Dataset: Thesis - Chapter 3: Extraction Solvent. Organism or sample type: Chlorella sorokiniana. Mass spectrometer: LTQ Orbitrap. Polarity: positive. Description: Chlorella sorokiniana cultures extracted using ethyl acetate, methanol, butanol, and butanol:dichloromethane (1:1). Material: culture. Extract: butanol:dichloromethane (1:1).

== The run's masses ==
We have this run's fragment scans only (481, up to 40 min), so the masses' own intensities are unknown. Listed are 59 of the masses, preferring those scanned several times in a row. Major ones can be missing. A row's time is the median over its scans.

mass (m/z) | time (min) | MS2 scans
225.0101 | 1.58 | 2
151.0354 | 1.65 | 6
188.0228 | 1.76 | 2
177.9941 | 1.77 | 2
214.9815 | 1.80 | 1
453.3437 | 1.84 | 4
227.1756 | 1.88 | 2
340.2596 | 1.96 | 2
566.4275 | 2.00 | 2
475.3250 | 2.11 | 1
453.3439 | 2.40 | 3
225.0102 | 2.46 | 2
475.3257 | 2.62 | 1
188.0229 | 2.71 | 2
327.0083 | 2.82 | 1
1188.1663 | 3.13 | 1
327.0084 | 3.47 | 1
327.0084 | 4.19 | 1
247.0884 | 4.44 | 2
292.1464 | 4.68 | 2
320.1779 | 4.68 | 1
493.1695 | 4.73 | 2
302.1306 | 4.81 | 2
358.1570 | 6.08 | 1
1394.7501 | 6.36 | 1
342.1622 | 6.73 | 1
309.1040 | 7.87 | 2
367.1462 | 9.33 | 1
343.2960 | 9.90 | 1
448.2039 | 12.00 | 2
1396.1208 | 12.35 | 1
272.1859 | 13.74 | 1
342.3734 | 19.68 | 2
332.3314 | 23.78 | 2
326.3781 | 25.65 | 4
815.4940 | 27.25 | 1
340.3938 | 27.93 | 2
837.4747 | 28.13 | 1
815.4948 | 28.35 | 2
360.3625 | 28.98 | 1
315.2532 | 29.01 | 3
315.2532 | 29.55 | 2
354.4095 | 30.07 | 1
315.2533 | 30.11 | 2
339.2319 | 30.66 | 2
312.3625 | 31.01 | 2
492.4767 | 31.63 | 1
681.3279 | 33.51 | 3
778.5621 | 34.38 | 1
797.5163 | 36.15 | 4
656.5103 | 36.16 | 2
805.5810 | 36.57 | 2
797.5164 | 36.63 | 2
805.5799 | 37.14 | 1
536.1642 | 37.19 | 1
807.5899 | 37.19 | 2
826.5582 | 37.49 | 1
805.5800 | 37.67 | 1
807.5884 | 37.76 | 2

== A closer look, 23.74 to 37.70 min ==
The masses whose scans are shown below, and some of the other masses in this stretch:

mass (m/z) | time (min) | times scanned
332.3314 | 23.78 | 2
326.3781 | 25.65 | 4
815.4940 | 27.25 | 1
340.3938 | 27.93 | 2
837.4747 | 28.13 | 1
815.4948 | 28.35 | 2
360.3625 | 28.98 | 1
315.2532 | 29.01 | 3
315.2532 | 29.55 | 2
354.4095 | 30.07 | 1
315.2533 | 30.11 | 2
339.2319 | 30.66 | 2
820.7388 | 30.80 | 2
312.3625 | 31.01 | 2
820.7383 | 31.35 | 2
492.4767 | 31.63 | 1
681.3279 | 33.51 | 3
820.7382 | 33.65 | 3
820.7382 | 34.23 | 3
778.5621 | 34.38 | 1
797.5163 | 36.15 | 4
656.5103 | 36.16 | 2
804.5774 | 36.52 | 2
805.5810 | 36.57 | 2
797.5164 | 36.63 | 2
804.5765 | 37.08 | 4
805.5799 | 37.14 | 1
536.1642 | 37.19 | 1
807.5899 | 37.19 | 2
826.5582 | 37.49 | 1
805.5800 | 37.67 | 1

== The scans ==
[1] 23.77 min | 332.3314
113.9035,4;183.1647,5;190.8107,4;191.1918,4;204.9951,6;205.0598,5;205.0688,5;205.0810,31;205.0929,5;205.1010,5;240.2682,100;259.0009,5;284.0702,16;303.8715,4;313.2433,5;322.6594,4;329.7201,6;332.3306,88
Tentatively Benzyl-dimethyl-tetradecylammonium, CCCCCCCCCCCCCC[N+](C)(C)Cc1ccccc1 or a related isomer (C23H42N, [M]+). Confidence 0.60.
Annotated peaks:
  m/z 240.2682 C16H34N+
  m/z 332.3306 precursor
Structure candidates for C23H42N [M]+, most likely first:
  Benzyl-dimethyl-tetradecylammonium, CCCCCCCCCCCCCC[N+](C)(C)Cc1ccccc1, p=39%
  not listed, p=61%

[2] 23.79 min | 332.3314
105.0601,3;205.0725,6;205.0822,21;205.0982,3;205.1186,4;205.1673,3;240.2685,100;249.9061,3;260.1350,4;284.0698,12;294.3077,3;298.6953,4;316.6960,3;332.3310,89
Tentatively Benzyl-dimethyl-tetradecylammonium, CCCCCCCCCCCCCC[N+](C)(C)Cc1ccccc1 or a related isomer (C23H42N, [M]+). Confidence 0.60.
Annotated peaks:
  m/z 240.2685 C16H34N+
  m/z 332.3310 precursor
Structure candidates for C23H42N [M]+, most likely first:
  Benzyl-dimethyl-tetradecylammonium, CCCCCCCCCCCCCC[N+](C)(C)Cc1ccccc1, p=39%
  not listed, p=61%

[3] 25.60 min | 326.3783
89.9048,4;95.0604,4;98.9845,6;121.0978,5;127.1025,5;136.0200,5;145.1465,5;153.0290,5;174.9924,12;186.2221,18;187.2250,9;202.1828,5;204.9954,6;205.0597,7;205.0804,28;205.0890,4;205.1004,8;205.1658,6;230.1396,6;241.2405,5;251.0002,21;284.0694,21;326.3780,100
Best ion formula, uncertain: C22H48N+. This scan alone may not settle the call.

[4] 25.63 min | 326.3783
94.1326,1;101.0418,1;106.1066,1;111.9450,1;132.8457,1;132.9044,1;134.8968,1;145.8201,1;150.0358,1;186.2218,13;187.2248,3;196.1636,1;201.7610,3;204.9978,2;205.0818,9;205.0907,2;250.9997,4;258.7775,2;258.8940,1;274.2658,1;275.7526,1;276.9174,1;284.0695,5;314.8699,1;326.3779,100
Tentatively Didecyl-dimethylammonium, CCCCCCCCCC[N+](C)(C)CCCCCCCCCC or a related isomer (C22H48N, [M]+).

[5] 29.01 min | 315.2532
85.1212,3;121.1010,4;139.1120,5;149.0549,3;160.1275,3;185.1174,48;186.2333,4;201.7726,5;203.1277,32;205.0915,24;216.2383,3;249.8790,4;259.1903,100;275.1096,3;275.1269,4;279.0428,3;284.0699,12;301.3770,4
Tentatively Dibutyl sebacate, CCCCOC(=O)CCCCCCCCC(=O)OCCCC or a related isomer (C18H34O4, [M+H]+). This scan alone may not settle the call. Confidence 0.57.
Annotated peaks:
  m/z 139.1120 C9H15O+
  m/z 185.1174 C10H17O3+
  m/z 203.1277 C10H19O4+
  m/z 259.1903 C14H27O4+
Structure candidates for C18H34O4 [M+H]+, most likely first:
  Dibutyl sebacate, CCCCOC(=O)CCCCCCCCC(=O)OCCCC, p=37%
  bis(2-methylpropyl) decanedioate, CC(C)COC(=O)CCCCCCCCC(=O)OCC(C)C, p=5%
  not listed, p=58%

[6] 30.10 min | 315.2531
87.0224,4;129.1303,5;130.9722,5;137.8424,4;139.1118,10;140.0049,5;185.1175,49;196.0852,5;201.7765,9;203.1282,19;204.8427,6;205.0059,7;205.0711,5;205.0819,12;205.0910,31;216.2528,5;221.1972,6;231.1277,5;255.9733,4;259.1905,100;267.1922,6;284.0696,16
Tentatively Dibutyl sebacate, CCCCOC(=O)CCCCCCCCC(=O)OCCCC or a related isomer (C18H34O4, [M+H]+). This scan alone may not settle the call. Confidence 0.57.
Annotated peaks:
  m/z 139.1118 C9H15O+
  m/z 185.1175 C10H17O3+
  m/z 203.1282 C10H19O4+
  m/z 259.1905 C14H27O4+
Structure candidates for C18H34O4 [M+H]+, most likely first:
  Dibutyl sebacate, CCCCOC(=O)CCCCCCCCC(=O)OCCCC, p=37%
  bis(2-methylpropyl) decanedioate, CC(C)COC(=O)CCCCCCCCC(=O)OCC(C)C, p=5%
  not listed, p=58%

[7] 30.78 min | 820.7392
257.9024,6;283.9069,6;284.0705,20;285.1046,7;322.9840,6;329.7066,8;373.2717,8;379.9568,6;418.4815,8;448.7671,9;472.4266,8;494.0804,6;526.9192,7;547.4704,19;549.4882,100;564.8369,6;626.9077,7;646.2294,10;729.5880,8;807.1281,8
Lipid: TG 48:2 (C51H94O6, [M+NH4]+).
Annotated peaks:
  m/z 549.4882 C35H65O4+

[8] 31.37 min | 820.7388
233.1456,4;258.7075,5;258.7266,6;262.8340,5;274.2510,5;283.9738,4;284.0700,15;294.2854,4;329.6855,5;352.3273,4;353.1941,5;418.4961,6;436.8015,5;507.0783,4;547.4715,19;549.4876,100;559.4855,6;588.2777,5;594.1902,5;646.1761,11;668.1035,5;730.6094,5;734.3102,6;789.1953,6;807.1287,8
Level 3: TG 48:2 | C51H94O6 | [M+NH4]+.
Annotated peaks:
  m/z 547.4715 C35H63O4+
  m/z 549.4876 C35H65O4+

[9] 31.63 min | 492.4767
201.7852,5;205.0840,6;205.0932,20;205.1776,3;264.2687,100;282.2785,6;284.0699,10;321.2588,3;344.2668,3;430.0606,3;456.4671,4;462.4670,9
Fragments are those of a ceramide. Mass fits Cer 18:1;O2/14:0, C32H63NO3, as [M+H-H2O]+.
Annotated peaks:
  m/z 264.2687 C18H34N+
  m/z 282.2785 C18H36NO+
  m/z 462.4670 C31H60NO+

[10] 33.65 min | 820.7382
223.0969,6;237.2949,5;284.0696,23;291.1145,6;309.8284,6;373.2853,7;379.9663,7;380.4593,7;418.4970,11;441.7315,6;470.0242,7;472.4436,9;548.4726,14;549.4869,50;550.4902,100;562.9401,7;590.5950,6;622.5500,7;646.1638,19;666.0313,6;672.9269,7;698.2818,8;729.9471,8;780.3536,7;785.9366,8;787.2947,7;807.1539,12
Best ion formula, uncertain: C51H98NO6+.

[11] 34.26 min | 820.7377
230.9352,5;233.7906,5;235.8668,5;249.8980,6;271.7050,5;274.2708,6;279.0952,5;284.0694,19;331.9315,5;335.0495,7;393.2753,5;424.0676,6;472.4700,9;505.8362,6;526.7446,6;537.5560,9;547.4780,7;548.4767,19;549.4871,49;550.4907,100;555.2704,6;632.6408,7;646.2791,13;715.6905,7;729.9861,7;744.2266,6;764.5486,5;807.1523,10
Ion formula C51H98NO6+; adduct and structure open.

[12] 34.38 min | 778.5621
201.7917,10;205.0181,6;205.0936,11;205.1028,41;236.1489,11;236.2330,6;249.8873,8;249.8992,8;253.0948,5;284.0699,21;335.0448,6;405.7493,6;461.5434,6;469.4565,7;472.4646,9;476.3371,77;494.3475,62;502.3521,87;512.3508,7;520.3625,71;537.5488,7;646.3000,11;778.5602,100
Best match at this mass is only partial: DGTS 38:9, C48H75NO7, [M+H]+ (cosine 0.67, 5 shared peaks).

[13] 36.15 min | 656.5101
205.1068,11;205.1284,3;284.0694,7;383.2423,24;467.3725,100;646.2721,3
Formula candidates: C37H70NO8+ 0.19.

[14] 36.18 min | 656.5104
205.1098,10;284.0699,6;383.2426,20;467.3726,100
Formula candidates: C37H70NO8+ 0.10.

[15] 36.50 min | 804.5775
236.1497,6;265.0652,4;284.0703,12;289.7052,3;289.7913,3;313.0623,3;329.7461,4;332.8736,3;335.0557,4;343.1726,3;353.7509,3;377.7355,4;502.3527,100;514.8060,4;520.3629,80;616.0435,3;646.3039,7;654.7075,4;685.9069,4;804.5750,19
Ion C50H78NO7+, likely [M+H]+ of C50H77NO7; structure open. This scan alone may not settle the call. Confidence 0.90.
Annotated peaks:
  m/z 236.1497 C10H22NO5+
  m/z 502.3527 C30H48NO5+
  m/z 520.3629 C30H50NO6+
  m/z 804.5750 precursor

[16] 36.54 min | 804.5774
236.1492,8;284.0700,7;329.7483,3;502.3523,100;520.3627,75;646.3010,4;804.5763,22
Ion C50H78NO7+, likely [M+H]+ of C50H77NO7; structure open. This scan alone may not settle the call. Confidence 0.88.
Annotated peaks:
  m/z 236.1492 C10H22NO5+
  m/z 502.3523 C30H48NO5+
  m/z 520.3627 C30H50NO6+
  m/z 804.5763 precursor

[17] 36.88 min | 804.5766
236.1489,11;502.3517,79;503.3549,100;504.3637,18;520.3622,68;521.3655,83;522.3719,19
Ion formula C50H78NO7+; adduct and structure open.

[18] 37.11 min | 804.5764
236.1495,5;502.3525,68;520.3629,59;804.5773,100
Ion C50H78NO7+, likely [M+H]+ of C50H77NO7; structure open. Confidence 0.97.
Annotated peaks:
  m/z 236.1495 C10H22NO5+
  m/z 502.3525 C30H48NO5+
  m/z 520.3629 C30H50NO6+
  m/z 804.5773 precursor

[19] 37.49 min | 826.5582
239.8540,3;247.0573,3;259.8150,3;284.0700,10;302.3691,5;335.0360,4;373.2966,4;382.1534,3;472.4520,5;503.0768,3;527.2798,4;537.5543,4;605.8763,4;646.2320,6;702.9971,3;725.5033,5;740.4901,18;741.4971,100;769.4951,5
Best ion formula, uncertain: C50H77NNaO7+. This ion alone may not settle the call.

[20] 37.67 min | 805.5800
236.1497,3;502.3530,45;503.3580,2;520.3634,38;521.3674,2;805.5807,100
Best ion formula, uncertain: C50H78NO7+.

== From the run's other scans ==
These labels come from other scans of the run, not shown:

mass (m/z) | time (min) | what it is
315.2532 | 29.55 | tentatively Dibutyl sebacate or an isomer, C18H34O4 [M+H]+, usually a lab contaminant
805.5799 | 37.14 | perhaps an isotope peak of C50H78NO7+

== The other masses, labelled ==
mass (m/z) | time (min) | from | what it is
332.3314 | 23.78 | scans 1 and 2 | tentatively Benzyl-dimethyl-tetradecylammonium or an isomer, C23H42N [M]+, usually a lab contaminant
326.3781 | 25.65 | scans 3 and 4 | tentatively Didecyl-dimethylammonium or an isomer, C22H48N [M]+, usually a lab contaminant
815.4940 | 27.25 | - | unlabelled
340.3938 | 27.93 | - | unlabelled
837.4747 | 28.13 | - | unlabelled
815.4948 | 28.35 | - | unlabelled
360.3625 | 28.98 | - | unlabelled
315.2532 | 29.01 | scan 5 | tentatively Dibutyl sebacate or an isomer, C18H34O4 [M+H]+, usually a lab contaminant
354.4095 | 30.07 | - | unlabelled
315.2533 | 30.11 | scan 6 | tentatively Dibutyl sebacate or an isomer, C18H34O4 [M+H]+, usually a lab contaminant
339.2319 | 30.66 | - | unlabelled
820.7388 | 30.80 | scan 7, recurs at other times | TG 48:2, C51H94O6 [M+NH4]+ (perhaps background, or a peak's tail)
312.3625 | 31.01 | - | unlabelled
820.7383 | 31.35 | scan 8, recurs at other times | TG 48:2, C51H94O6 [M+NH4]+ (perhaps background, or a peak's tail)
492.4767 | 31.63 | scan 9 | Cer 18:1;O2/14:0, C32H63NO3 [M+H-H2O]+
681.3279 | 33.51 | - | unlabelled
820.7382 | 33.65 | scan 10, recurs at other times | tentatively C51H98NO6+ (perhaps background, or a peak's tail)
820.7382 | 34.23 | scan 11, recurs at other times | probably C51H98NO6+ (perhaps background, or a peak's tail)
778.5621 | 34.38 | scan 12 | unlabelled
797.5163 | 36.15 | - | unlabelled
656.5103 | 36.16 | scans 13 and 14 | unlabelled
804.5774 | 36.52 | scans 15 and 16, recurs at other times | probably C50H77NO7 [M+H]+ (perhaps background, or a peak's tail)
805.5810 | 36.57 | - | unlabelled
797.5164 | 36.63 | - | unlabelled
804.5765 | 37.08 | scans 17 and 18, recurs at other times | probably C50H77NO7 [M+H]+ (perhaps background, or a peak's tail)
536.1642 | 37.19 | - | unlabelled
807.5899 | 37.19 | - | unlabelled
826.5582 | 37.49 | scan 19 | tentatively C50H77NNaO7+
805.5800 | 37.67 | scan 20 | perhaps an isotope peak of C50H78NO7+